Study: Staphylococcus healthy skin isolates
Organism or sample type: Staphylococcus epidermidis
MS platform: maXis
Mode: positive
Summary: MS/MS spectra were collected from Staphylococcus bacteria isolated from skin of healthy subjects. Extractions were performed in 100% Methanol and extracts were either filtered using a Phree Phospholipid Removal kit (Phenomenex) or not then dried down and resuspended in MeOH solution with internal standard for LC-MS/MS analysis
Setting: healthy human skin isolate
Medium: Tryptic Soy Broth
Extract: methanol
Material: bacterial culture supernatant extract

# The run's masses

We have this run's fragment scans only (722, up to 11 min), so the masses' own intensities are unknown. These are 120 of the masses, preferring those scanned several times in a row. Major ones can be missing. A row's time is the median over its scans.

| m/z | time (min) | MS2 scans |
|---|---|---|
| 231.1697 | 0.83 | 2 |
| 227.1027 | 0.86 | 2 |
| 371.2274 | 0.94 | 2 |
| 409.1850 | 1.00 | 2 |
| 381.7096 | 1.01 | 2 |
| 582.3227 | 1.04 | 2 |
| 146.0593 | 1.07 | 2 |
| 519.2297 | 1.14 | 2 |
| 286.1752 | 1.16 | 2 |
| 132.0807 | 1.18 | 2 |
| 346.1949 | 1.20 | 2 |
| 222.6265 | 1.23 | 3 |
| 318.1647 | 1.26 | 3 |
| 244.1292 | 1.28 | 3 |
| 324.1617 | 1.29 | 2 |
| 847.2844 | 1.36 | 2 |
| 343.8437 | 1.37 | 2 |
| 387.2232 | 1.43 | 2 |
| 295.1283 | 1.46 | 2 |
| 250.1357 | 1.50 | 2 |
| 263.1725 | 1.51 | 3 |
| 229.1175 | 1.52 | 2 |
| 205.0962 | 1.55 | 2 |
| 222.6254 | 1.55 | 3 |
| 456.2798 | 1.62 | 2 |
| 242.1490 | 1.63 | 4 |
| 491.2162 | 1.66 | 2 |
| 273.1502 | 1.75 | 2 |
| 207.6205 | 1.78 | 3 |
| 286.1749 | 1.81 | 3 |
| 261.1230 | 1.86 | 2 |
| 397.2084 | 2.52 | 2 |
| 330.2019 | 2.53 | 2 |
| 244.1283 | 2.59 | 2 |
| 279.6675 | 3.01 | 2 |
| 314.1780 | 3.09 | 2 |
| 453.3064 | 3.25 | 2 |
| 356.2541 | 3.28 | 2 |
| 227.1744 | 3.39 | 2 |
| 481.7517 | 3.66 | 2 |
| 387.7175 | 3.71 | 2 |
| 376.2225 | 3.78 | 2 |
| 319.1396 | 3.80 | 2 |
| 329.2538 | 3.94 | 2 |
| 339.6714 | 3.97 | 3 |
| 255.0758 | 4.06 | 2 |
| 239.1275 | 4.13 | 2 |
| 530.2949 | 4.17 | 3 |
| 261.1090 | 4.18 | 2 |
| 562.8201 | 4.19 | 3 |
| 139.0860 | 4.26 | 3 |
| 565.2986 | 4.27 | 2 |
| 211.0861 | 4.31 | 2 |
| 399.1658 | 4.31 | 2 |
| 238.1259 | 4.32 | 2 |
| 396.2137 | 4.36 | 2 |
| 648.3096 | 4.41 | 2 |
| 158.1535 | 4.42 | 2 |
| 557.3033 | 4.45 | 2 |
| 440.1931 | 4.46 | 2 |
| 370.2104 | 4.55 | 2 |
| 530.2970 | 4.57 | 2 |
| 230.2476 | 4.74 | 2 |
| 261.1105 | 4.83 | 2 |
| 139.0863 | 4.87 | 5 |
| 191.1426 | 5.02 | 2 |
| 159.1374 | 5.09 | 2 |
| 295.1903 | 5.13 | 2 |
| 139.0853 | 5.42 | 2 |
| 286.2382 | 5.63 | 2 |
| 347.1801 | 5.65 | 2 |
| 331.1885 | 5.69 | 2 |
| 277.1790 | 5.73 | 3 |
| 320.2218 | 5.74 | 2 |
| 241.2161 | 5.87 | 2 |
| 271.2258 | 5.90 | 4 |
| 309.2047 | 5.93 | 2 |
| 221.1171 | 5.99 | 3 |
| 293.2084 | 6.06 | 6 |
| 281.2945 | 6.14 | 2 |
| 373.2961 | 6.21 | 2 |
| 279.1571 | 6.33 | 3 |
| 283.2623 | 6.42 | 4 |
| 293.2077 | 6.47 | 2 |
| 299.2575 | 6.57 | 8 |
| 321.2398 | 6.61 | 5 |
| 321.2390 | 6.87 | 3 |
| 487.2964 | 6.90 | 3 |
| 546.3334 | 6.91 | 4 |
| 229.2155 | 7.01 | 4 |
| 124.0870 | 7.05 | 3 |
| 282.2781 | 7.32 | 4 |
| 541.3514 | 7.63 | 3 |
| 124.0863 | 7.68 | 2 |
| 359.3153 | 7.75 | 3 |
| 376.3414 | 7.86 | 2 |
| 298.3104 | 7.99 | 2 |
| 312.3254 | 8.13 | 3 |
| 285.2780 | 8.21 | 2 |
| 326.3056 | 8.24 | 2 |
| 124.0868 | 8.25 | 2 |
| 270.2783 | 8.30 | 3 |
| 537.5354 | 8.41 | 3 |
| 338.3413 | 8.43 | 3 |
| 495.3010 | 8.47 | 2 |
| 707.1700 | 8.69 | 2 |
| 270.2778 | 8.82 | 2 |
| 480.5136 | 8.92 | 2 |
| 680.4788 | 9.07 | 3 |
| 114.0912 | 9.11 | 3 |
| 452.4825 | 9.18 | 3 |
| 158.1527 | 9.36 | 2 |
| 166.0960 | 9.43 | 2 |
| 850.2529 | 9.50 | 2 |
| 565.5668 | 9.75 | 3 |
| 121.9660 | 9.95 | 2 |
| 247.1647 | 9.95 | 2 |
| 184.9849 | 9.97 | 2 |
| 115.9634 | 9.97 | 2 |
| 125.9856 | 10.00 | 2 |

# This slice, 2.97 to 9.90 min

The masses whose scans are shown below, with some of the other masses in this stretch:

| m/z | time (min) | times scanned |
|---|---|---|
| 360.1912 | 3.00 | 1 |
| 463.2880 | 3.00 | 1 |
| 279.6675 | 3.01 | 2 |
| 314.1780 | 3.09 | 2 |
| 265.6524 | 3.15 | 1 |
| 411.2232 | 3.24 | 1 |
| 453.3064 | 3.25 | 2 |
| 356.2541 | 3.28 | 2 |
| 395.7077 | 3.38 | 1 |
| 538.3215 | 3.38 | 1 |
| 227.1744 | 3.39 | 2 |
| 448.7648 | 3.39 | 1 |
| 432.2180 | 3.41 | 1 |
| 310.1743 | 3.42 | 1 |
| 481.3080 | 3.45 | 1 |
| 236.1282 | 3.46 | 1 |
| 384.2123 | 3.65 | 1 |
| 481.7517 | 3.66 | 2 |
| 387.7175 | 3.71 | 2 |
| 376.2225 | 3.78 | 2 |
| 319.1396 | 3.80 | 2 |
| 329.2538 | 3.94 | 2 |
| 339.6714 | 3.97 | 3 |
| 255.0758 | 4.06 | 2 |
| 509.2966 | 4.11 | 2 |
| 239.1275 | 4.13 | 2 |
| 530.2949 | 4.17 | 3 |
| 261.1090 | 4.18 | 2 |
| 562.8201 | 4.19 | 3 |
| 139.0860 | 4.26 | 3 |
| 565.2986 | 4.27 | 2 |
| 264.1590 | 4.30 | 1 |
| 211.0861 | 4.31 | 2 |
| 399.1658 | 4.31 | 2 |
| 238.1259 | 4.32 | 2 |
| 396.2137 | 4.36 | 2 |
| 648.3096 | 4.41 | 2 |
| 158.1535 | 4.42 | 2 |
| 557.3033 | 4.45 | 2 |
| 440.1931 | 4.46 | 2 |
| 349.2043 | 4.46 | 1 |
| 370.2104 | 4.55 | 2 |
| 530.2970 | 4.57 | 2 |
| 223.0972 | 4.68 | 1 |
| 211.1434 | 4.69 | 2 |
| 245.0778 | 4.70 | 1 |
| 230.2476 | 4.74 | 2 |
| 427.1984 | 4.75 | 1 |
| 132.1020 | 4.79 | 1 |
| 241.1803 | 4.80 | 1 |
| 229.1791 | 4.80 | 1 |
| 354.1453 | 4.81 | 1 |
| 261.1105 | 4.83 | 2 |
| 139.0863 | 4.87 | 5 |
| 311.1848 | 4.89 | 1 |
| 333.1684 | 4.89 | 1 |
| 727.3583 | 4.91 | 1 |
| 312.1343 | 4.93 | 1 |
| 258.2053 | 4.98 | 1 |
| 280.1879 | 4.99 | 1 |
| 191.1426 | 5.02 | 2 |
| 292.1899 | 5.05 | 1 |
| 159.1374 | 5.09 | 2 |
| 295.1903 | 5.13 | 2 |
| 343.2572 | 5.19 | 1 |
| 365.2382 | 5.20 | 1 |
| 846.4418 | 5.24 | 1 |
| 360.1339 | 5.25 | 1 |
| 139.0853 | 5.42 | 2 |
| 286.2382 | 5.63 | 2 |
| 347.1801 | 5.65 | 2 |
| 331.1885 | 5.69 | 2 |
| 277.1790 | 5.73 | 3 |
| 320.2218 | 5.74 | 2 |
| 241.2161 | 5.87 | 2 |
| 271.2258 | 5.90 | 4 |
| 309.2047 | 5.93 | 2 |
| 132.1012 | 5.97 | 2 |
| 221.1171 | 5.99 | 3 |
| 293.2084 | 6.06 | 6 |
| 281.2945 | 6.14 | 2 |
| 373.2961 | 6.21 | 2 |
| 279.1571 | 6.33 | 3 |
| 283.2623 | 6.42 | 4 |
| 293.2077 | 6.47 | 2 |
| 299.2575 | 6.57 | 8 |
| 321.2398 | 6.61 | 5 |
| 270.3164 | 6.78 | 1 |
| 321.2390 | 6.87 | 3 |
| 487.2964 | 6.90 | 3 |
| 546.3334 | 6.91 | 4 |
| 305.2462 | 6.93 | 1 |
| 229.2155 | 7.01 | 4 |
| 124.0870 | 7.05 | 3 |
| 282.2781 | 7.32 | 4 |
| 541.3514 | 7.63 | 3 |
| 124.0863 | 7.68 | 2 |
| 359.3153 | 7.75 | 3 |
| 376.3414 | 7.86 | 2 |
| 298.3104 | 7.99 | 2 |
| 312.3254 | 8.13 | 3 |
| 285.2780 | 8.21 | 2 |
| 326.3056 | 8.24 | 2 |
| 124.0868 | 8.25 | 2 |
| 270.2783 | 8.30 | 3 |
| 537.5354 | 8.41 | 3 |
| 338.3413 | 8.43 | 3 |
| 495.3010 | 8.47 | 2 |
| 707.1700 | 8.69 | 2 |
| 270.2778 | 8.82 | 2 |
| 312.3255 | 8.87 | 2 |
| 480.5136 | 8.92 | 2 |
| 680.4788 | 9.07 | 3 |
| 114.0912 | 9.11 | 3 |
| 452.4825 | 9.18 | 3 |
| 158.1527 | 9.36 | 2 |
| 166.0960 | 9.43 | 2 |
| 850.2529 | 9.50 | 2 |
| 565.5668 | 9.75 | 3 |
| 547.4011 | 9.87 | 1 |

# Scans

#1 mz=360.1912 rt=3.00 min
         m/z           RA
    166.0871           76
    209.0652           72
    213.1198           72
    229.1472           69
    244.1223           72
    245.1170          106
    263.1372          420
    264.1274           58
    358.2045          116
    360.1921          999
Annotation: No formula scored well. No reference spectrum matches.

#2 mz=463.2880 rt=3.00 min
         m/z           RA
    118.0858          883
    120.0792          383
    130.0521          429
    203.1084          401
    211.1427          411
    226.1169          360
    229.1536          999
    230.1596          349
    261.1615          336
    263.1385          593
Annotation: Ion formula probably C22H40N4NaO5+. This ion alone may not settle the call. Estimated probability 0.70.
Peak formulas, by exact mass: 203.1084: C13H15O2+ | 118.0858: C5H12NO2+

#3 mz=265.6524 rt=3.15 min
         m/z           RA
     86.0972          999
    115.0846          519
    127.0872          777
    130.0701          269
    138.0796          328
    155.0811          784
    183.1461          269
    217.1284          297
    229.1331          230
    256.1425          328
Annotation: No formula scored well. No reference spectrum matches.

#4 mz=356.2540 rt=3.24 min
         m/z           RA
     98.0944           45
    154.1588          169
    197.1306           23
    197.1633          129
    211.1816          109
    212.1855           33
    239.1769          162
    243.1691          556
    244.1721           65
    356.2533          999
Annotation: C18H34N3O4+; most likely C18H33N3O4 as [M+H]+. No structure assigned. Estimated probability 0.77.
Peak formulas, by exact mass: 356.2533: C18H34N3O4+ precursor | 243.1691: C12H23N2O3+ (loss of C6H11NO) | 239.1769: C13H23N2O2+ (loss of C5H11NO2) | 211.1816: C12H23N2O+ (loss of C6H11NO3) | 197.1633: C11H21N2O+ (loss of C7H13NO3) | 197.1306: C15H17+ | 154.1588: C10H20N+ | 98.0944: C6H12N+

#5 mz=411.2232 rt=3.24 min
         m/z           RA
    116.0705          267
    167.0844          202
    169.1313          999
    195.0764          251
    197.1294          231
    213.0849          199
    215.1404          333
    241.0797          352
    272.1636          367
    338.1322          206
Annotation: Ion formula probably C19H31N4O6+. Estimated probability 0.51.
Peak formulas, by exact mass: 338.1322: C15H20N3O6+ (loss of C4H11N) | 272.1636: C17H22NO2+ (loss of C2H9N3O4) | 241.0797: C10H13N2O5+ (loss of C9H18N2O) | 197.1294: C10H17N2O2+ | 195.0764: C9H11N2O3+ | 169.1313: C9H17N2O+ | 167.0844: C13H11+ | 116.0705: C5H10NO2+

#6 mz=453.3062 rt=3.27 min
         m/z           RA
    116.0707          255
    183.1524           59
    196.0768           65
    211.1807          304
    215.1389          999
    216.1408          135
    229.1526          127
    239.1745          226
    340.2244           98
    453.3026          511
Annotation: C23H41N4O5+; most likely C23H40N4O5 as [M+H]+. No structure assigned. This scan alone may not settle the call. Estimated probability 0.71.
Peak formulas, by exact mass: 453.3026: C23H41N4O5+ precursor | 239.1745: C13H23N2O2+ | 229.1526: C11H21N2O3+ | 215.1389: C10H19N2O3+ | 211.1807: C12H23N2O+ | 196.0768: C13H10NO+ | 116.0707: C5H10NO2+

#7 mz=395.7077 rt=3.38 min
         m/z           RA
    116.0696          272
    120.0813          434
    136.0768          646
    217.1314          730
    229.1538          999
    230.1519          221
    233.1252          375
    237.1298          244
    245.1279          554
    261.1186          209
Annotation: Fragments with one fitting formula: 116.0696 C5H10NO2+. No formula scored well. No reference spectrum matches.

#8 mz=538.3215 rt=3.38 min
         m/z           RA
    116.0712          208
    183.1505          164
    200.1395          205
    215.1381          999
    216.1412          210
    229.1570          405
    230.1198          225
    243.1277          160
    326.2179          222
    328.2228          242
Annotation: Fragments with one fitting formula: 116.0712 C5H10NO2+. No formula scored well. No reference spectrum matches.

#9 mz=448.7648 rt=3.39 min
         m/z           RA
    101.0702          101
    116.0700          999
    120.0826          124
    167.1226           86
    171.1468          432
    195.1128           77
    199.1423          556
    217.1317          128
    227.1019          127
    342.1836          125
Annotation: Fragments with one fitting formula: 116.0700 C5H10NO2+, 101.0702 C4H9N2O+. No formula scored well. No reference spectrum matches.

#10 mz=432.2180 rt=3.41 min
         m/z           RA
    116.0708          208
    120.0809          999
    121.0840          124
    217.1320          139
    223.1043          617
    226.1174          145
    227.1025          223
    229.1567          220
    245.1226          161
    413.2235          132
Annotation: Fragments with one fitting formula: 116.0708 C5H10NO2+. No formula scored well. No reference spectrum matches.

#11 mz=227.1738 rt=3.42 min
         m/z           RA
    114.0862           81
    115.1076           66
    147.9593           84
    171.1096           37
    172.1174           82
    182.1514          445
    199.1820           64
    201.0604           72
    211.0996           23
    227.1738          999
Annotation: The ion is C12H23N2O2+. This scan alone may not settle the call.

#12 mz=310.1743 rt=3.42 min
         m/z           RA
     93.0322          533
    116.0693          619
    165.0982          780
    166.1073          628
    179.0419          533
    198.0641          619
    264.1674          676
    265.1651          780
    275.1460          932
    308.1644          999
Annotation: Losses from the precursor: CH2O2 to 264.1674. Fragments with one fitting formula: 116.0693 C5H10NO2+. No formula scored well. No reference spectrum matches.

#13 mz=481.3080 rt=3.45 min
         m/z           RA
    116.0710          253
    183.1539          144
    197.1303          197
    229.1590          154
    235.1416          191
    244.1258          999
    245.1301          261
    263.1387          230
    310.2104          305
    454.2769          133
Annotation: Fragments with one fitting formula: 116.0710 C5H10NO2+. No formula scored well. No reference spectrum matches.

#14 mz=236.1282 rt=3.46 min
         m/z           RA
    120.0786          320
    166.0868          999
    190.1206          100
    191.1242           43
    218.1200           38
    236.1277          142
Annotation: Level 3: related to the [M+H]+ ion of N-acetylphenylalanine, CC(=O)NC(Cc1ccccc1)C(=O)O, with +C2H4 (+28.0313 Da). That gives C13H17NO3 ([M+H]+). The scaffold is a hypothesis.
Peak formulas, by exact mass: 236.1277: C13H18NO3+ precursor | 190.1206: C12H16NO+ (loss of CH2O2) | 166.0868: C9H12NO2+ (loss of C4H6O)

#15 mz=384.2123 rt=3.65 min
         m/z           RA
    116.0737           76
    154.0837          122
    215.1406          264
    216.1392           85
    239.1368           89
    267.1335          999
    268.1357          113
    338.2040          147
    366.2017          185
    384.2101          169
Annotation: C18H30N3O6+; most likely C18H29N3O6 as [M+H]+. No structure assigned. Estimated probability 0.93.
Peak formulas, by exact mass: 384.2101: C18H30N3O6+ precursor | 366.2017: C18H28N3O5+ (loss of H2O) | 338.2040: C17H28N3O4+ (loss of CH2O2) | 267.1335: C13H19N2O4+ (loss of C5H11NO2) | 239.1368: C12H19N2O3+ (loss of C6H11NO3) | 216.1392: C14H18NO+ (loss of C4H12N2O5) | 154.0837: C3H12N3O4+

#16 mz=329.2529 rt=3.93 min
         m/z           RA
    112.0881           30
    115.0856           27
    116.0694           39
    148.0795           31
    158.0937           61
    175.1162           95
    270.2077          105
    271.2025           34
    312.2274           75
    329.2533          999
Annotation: C16H33N4O3+; most likely C16H32N4O3 as [M+H]+. No structure assigned. Estimated probability 0.90.
Peak formulas, by exact mass: 329.2533: C16H33N4O3+ precursor | 312.2274: C16H30N3O3+ (loss of NH3) | 271.2025: C14H27N2O3+ (loss of C2H6N2) | 270.2077: C15H28NO3+ (loss of CH5N3) | 116.0694: C5H10NO2+ | 115.0856: C5H11N2O+

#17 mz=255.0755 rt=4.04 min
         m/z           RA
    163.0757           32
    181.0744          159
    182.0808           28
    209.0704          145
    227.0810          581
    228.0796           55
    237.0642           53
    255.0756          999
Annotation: C14H11N2O3+; most likely C14H10N2O3 as [M+H]+. No structure assigned. Estimated probability 0.98.
Candidates for C14H10N2O3 [M+H]+, with the chance of each: 9H-Pyrido(3,4-b)indole-3-carboxylic acid, 1-acetyl-, CC(=O)c1nc(C(=O)O)cc2c1[nH]c1ccccc12: 15% | O=C(O)c1cc2c([nH]c3ccccc32)c(C=CO)n1 (in silico): 10% | not listed: 75%
Peak formulas, by exact mass: 255.0756: C14H11N2O3+ precursor | 237.0642: C14H9N2O2+ (loss of H2O) | 227.0810: C13H11N2O2+ (loss of CO) | 209.0704: C13H9N2O+ (loss of CH2O2) | 181.0744: C12H9N2+ (loss of C2H2O3)

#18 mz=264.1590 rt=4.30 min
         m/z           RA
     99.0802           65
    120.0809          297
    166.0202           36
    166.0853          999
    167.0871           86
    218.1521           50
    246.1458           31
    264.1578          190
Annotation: Level 2: Phe-C6:0 | C15H21NO3 | [M+H]+ | CCCCCC(=O)NC(Cc1ccccc1)C(=O)O.
Peak formulas, by exact mass: 264.1578: C15H22NO3+ precursor | 218.1521: C14H20NO+ (loss of CH2O2) | 166.0853: C9H12NO2+ from *NC(Cc1ccccc1)C(=O)O | 120.0809: C8H10N+ phenylalanine immonium | 99.0802: C6H11O+ from *C(=O)CCCCC

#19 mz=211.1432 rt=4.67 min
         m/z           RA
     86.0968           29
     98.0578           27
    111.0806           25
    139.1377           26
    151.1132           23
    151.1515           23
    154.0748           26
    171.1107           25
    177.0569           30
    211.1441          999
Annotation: Ion formula probably C11H19N2O2+.

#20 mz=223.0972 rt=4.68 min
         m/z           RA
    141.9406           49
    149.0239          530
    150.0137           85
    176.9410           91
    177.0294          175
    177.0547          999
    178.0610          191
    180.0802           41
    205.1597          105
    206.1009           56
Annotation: C12H14O4, seen as [M+H]+; assigned to Diethyl phthalate, CCOC(=O)c1ccccc1C(=O)OCC. Estimated probability 0.91.
Candidates for C12H14O4 [M+H]+, with the chance of each: Diethyl phthalate, CCOC(=O)c1ccccc1C(=O)OCC: 91% | not listed: 9%
Peak formulas, by exact mass: 177.0547: C10H9O3+ (loss of C2H6O) | 149.0239: C8H5O3+ (loss of C4H10O)

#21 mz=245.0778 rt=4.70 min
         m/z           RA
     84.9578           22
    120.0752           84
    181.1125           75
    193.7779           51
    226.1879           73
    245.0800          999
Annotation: Appears at about the same time as scan 20, and together they fit one molecule, C12H14O4, as [M+H]+ there and [M+Na]+ here. So this ion is probably C12H14NaO4+.

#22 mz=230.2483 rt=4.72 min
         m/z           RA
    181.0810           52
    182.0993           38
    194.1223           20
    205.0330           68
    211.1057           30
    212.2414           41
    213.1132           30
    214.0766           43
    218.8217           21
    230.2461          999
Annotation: Ion formula probably C14H32NO+. This scan alone may not settle the call.

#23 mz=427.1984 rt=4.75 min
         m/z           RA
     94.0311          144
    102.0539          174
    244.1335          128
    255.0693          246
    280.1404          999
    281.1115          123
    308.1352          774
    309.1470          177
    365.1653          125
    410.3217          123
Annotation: C22H27N4O5+; most likely C22H26N4O5 as [M+H]+. No structure assigned. This scan alone may not settle the call. Estimated probability 0.72.
Candidates for C22H26N4O5 [M+H]+, with the chance of each: CC(C)CC(NC(=O)c1cc2c(cn1)[nH]c1ccccc12)C(=O)NC(C(=O)O)C(C)O: 5% | CCC(C)C(NC(=O)c1cc2c(cn1)[nH]c1ccccc12)C(=O)NC(C(=O)O)C(C)O: 5% | not listed: 90%
Peak formulas, by exact mass: 281.1115: C13H17N2O5+ (loss of C9H10N2) | 255.0693: C9H11N4O5+ (loss of C13H16) | 244.1335: C15H18NO2+ (loss of C7H9N3O3) | 102.0539: C4H8NO2+

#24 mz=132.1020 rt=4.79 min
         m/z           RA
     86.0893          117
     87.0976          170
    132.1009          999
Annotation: The ion is C6H14NO2+. This scan alone may not settle the call.

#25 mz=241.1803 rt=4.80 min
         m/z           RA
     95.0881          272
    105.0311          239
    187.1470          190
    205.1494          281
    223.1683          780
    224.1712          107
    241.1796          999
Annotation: Ion formula probably C14H25O3+. Estimated probability 0.89.
Peak formulas, by exact mass: 241.1796: C14H25O3+ precursor | 223.1683: C14H23O2+ (loss of H2O) | 187.1470: C14H19+ (loss of 3 H2O)

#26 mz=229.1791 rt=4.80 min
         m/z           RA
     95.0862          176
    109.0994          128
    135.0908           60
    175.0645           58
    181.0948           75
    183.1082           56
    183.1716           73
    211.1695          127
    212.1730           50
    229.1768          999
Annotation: The ion is C13H25O3+.

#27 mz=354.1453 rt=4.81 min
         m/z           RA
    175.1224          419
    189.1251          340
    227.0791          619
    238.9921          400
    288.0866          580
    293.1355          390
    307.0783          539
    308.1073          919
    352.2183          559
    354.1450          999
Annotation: Candidate ion formulas, none certain: C19H20N3O4+, score 0.15. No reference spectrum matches.

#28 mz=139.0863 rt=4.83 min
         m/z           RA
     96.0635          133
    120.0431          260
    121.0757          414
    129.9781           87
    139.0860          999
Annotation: C7H11N2O+; most likely C7H10N2O as [M+H]+. No structure assigned.

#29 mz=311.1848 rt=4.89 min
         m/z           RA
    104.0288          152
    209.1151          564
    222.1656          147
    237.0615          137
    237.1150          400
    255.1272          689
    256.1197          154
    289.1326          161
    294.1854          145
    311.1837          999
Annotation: Ion formula probably C17H27O5+. This scan alone may not settle the call. Some main peaks are unassigned, so the spectrum may be mixed.

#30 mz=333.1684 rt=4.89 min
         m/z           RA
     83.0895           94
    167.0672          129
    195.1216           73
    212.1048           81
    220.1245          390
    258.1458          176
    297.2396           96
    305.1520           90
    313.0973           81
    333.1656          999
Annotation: Ion formula probably C17H26NaO5+. This ion alone may not settle the call. Estimated probability 0.69.
Peak formulas, by exact mass: 333.1656: C17H26NaO5+ precursor | 195.1216: C8H19O5+ (loss of C9H7Na) | 167.0672: C7H12NaO3+ (loss of C10H14O2)

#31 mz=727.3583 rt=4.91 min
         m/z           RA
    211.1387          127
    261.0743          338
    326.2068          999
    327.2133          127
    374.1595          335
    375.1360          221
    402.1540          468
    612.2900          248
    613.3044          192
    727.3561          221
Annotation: No formula scored well. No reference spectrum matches.

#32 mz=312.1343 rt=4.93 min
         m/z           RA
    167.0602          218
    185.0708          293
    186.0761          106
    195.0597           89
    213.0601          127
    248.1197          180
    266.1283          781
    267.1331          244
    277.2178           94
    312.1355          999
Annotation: C17H18N3O3+; most likely C17H17N3O3 as [M+H]+. No structure assigned. Estimated probability 0.88.
Candidates for C17H17N3O3 [M+H]+, with the chance of each: CC(C)C(NC(=O)c1nccc2c1[nH]c1ccccc12)C(=O)O (in silico): 9% | CC(C)C(NC(=O)c1cc2c(cn1)[nH]c1ccccc12)C(=O)O: 5% | not listed: 86%
Peak formulas, by exact mass: 312.1355: C17H18N3O3+ precursor | 266.1283: C16H16N3O+ (loss of CH2O2) | 248.1197: C16H14N3+ (loss of CH2O2 + H2O) | 185.0708: C11H9N2O+ (loss of C6H9NO2) | 167.0602: C11H7N2+ (loss of C6H11NO3)

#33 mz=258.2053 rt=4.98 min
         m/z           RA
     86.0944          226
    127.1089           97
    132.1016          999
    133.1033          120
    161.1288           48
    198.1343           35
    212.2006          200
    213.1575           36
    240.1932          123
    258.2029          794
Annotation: C14H28NO3+; most likely C14H27NO3 as [M+H]+. No structure assigned. This scan alone may not settle the call. Estimated probability 0.84.
Candidates for C14H27NO3 [M+H]+, with the chance of each: Leu-C8:0, CCCCCCCC(=O)NC(CC(C)C)C(=O)O: 6% | 3-methyl-2-(octanoylamino)pentanoic acid, CCCCCCCC(=O)NC(C(=O)O)C(C)CC (in silico): 4% | not listed: 90%
Peak formulas, by exact mass: 240.1932: C14H26NO2+ (loss of H2O) | 212.2006: C13H26NO+ (loss of CH2O2) | 132.1016: C6H14NO2+ (loss of C8H14O) | 86.0944: C5H12N+ (loss of C9H16O3)

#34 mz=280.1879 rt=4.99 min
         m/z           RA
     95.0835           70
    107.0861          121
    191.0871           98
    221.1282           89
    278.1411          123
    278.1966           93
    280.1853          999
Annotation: Comes out with scan 33, and the two masses fit one molecule, C14H27NO3, as [M+H]+ there and [M+Na]+ here. That would make the ion C14H27NNaO3+.

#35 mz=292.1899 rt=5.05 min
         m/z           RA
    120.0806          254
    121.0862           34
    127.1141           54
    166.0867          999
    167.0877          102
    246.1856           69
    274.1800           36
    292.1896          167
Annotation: Tentative: Phe-C8:0 (C17H25NO3, [M+H]+), CCCCCCCC(=O)NC(Cc1ccccc1)C(=O)O, or a close isomer.
Peak formulas, by exact mass: 292.1896: C17H26NO3+ precursor | 246.1856: C16H24NO+ (loss of CH2O2) | 166.0867: C9H12NO2+ (loss of C8H14O) | 120.0806: C8H10N+ (loss of C9H16O3)

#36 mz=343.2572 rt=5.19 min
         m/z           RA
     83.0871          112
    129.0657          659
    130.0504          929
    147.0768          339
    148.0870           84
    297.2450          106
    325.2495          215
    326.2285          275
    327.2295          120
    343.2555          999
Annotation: C18H35N2O4+; most likely C18H34N2O4 as [M+H]+. No structure assigned. Estimated probability 0.93. Likely class: Carboxylic acids and derivatives.
Peak formulas, by exact mass: 343.2555: C18H35N2O4+ precursor | 326.2285: C18H32NO4+ (loss of NH3) | 325.2495: C18H33N2O3+ (loss of H2O) | 147.0768: C5H11N2O3+ (loss of C13H24O) | 130.0504: C5H8NO3+ | 129.0657: C5H9N2O2+ | 83.0871: C6H11+

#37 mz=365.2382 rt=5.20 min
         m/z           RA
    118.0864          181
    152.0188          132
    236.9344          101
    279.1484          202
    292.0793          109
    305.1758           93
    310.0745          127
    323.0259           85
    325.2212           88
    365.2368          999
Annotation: Appears at about the same time as scan 36, and together they fit one molecule, C18H34N2O4, as [M+H]+ there and [M+Na]+ here. The ion is then C18H34N2NaO4+.

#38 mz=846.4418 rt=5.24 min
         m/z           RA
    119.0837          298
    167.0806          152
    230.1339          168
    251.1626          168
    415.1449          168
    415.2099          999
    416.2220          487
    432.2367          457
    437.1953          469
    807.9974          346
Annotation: Ion formula probably C48H64NO12+. This ion alone may not settle the call. Estimated probability 0.73.
Peak formulas, by exact mass: 437.1953: C26H29O6+ | 416.2220: C27H30NO3+ | 415.1449: C33H19+ | 251.1626: C15H23O3+ | 119.0837: C9H11+

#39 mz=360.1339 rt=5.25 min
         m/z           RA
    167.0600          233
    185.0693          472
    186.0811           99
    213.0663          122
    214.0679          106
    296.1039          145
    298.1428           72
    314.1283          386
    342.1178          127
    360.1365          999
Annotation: Ion formula probably C21H18N3O3+. Estimated probability 0.61.
Candidates for C21H17N3O3 [M+H]+, with the chance of each: O=C(NC(Cc1ccccc1)C(=O)O)c1nccc2c1[nH]c1ccccc12: 16% | Cc1ccc(N2C(=O)C3Nc4c(c(=O)[nH]c5ccccc45)C3C2=O)cc1C: 5% | not listed: 79%
Peak formulas, by exact mass: 360.1365: C21H18N3O3+ precursor | 314.1283: C20H16N3O+ (loss of CH2O2) | 213.0663: C12H9N2O2+ (loss of C9H9NO) | 185.0693: C11H9N2O+ (loss of C10H9NO2) | 167.0600: C11H7N2+ (loss of C10H11NO3)

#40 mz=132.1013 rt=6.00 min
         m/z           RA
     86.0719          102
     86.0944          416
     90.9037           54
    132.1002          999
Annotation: C6H14NO2+; most likely C6H13NO2 as [M+H]+. No structure assigned. Estimated probability 0.93.
Peak formulas, by exact mass: 132.1002: C6H14NO2+ precursor | 86.0944: C5H12N+ (loss of CH2O2)

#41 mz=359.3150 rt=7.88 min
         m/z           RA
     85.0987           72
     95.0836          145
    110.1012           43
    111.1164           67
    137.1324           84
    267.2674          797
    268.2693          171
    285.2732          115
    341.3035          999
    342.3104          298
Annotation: The ion is C21H43O4+. Estimated probability 1.00.
Peak formulas, by exact mass: 341.3035: C21H41O3+ (loss of H2O) | 267.2674: C18H35O+ (loss of C3H8O3) | 137.1324: C10H17+ | 111.1164: C8H15+ | 95.0836: C7H11+

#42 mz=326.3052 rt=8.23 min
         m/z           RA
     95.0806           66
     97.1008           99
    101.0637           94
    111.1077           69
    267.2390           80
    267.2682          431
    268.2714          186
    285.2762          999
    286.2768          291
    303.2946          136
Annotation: The ion is C20H40NO2+. Estimated probability 0.98.
Peak formulas, by exact mass: 285.2762: C18H37O2+ (loss of C2H3N) | 267.2682: C18H35O+ (loss of C2H5NO) | 97.1008: C7H13+

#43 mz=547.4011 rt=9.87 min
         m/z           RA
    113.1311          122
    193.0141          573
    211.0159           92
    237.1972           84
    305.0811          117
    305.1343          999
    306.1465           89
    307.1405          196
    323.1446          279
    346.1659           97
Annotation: C33H55O6+; most likely C33H54O6 as [M+H]+. No structure assigned. Estimated probability 0.90.
Candidates for C33H54O6 [M+H]+, with the chance of each: Tris(2-ethylhexyl)trimellitate, CCCCC(CC)COC(=O)c1ccc(C(=O)OCC(CC)CCCC)c(C(=O)OCC(CC)CCCC)c1: 42% | trioctyl benzene-1,2,4-tricarboxylate, CCCCCCCCOC(=O)c1ccc(C(=O)OCCCCCCCC)c(C(=O)OCCCCCCCC)c1: 23% | CCCCCC(C)COC(=O)c1ccc(C(=O)OCCC(C)CCCC)c(C(=O)OCCCCC(C)CC)c1: 5% | not listed: 30%
Peak formulas, by exact mass: 305.1343: C17H21O5+ | 193.0141: C9H5O5+ | 113.1311: C8H17+

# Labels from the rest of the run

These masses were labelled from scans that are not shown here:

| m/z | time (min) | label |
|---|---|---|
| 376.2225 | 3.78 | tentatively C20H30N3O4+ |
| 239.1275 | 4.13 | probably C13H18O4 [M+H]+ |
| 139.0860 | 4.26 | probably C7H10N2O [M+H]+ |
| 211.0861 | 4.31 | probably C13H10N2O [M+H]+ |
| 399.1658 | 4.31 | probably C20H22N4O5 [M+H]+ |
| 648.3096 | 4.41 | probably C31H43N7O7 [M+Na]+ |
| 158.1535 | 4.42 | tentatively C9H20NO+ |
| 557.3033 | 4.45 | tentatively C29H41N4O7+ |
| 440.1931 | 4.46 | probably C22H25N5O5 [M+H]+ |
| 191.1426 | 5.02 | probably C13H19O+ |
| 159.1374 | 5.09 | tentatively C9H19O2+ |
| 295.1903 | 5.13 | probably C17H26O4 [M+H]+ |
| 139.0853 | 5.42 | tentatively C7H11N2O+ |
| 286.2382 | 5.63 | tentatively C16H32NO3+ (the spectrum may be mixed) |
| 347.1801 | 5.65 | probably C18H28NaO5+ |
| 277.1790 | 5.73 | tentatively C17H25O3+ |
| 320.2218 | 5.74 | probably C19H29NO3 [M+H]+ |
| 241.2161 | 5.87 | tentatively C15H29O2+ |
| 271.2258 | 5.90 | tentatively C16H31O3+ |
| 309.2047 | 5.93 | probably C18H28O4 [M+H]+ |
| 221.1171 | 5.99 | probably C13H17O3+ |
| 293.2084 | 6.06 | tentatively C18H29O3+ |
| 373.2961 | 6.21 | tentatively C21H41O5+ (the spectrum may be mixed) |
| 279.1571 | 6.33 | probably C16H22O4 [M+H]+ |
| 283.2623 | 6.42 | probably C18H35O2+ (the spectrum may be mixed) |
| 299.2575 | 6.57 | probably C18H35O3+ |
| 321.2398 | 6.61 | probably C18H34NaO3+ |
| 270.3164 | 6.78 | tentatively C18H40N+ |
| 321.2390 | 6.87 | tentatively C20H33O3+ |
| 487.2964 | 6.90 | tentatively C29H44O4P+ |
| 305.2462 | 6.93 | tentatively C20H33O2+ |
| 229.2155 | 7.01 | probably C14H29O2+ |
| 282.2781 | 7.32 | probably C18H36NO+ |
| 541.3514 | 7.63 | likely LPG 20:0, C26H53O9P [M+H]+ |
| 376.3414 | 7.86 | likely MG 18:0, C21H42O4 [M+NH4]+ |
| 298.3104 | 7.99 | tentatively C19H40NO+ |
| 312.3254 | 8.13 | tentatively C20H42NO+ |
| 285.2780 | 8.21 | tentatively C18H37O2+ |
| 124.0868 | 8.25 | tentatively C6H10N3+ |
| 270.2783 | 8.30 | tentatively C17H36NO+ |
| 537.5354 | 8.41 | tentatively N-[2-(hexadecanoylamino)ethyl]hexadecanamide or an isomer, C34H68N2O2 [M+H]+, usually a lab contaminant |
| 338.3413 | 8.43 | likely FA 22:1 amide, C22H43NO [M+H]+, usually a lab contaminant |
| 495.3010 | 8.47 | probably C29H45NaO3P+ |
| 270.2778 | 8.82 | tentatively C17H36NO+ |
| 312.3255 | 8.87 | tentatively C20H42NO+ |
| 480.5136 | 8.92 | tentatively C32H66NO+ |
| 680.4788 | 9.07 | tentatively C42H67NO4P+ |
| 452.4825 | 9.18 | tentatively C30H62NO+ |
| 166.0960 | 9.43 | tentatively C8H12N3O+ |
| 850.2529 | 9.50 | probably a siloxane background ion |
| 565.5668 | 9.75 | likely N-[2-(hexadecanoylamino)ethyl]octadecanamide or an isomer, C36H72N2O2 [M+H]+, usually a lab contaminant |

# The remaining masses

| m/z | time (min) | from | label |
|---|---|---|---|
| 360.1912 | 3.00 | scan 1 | unknown |
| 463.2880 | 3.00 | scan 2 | tentatively C22H40N4NaO5+ |
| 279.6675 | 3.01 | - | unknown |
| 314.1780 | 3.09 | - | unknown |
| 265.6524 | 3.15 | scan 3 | unknown |
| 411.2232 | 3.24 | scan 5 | tentatively C19H31N4O6+ |
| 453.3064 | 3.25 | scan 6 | probably C23H40N4O5 [M+H]+ |
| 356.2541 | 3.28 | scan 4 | probably C18H33N3O4 [M+H]+ |
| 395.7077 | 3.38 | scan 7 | unknown |
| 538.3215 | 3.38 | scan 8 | unknown |
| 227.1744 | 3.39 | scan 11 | probably C12H23N2O2+ |
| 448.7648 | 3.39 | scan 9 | unknown |
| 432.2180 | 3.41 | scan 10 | unknown |
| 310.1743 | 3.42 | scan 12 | unknown |
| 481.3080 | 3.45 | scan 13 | unknown |
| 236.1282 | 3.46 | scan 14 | probably C13H17NO3 [M+H]+ |
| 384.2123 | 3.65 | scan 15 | probably C18H29N3O6 [M+H]+ |
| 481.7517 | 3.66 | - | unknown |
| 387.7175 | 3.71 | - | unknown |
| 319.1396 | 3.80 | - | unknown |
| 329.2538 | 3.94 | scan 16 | probably C16H32N4O3 [M+H]+ |
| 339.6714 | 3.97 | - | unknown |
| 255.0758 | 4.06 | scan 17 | probably C14H10N2O3 [M+H]+ |
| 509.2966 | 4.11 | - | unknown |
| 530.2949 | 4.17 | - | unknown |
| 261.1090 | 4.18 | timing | probably [M+Na]+ of the molecule that gives 239.1275 (C13H18O4) |
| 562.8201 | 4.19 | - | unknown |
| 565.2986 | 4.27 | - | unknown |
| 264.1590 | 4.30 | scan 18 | putatively Phe-C6:0, C15H21NO3 [M+H]+ |
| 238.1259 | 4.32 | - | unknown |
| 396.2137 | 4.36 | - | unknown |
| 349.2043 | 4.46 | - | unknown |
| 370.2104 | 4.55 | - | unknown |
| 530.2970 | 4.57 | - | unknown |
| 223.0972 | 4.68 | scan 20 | Diethyl phthalate, C12H14O4 [M+H]+, usually a lab contaminant |
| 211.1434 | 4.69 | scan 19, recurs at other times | tentatively C11H19N2O2+ (perhaps background, or a peak's tail) |
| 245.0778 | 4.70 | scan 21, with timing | probably [M+Na]+ of the molecule that gives 223.0972 (Diethyl phthalate), usually a lab contaminant |
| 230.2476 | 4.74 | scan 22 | tentatively C14H32NO+ |
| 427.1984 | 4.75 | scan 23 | probably C22H26N4O5 [M+H]+ |
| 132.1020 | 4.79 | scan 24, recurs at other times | probably C6H14NO2+ (perhaps background, or a peak's tail) |
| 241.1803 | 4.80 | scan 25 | tentatively C14H25O3+ |
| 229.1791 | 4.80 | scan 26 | probably C13H25O3+ |
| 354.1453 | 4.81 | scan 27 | unknown |
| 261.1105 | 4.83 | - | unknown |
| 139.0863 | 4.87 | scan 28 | probably C7H10N2O [M+H]+ |
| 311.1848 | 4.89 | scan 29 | tentatively C17H27O5+ (the spectrum may be mixed) |
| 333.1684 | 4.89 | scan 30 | tentatively C17H26NaO5+ |
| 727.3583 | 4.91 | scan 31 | unknown |
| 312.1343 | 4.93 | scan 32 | probably C17H17N3O3 [M+H]+ |
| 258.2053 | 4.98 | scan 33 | probably C14H27NO3 [M+H]+ |
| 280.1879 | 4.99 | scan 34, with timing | probably [M+Na]+ of the molecule that gives 258.2053 (C14H27NO3) |
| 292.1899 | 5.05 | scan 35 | tentatively Phe-C8:0 or an isomer, C17H25NO3 [M+H]+ |
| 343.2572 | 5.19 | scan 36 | probably C18H34N2O4 [M+H]+ |
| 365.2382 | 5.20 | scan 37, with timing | probably [M+Na]+ of the molecule that gives 343.2572 (C18H34N2O4) |
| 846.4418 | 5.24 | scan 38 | tentatively C48H64NO12+ |
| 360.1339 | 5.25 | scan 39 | tentatively C21H18N3O3+ |
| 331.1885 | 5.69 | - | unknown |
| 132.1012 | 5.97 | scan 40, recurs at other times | probably C6H13NO2 [M+H]+ (perhaps background, or a peak's tail) |
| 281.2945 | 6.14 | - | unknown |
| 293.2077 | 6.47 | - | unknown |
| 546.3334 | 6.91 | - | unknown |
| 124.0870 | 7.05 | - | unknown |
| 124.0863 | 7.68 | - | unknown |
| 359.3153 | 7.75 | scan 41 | C21H43O4+ |
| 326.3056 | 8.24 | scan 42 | C20H40NO2+ |
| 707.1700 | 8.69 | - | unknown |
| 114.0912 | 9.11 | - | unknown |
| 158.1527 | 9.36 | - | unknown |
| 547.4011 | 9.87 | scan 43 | probably C33H54O6 [M+H]+ |

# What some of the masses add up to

- At 4.13 min, 2 masses probably come from one molecule, C13H18O4: 239.1275 [M+H]+ and 261.1090 [M+Na]+.
- At 4.68 min, 2 masses probably come from one molecule, Diethyl phthalate (C12H14O4), usually a lab contaminant: 223.0972 [M+H]+ and 245.0778 [M+Na]+.
- At 4.98 min, 2 masses probably come from one molecule, C14H27NO3: 258.2053 [M+H]+ and 280.1879 [M+Na]+.
- At 5.19 min, 2 masses probably come from one molecule, C18H34N2O4: 343.2572 [M+H]+ and 365.2382 [M+Na]+.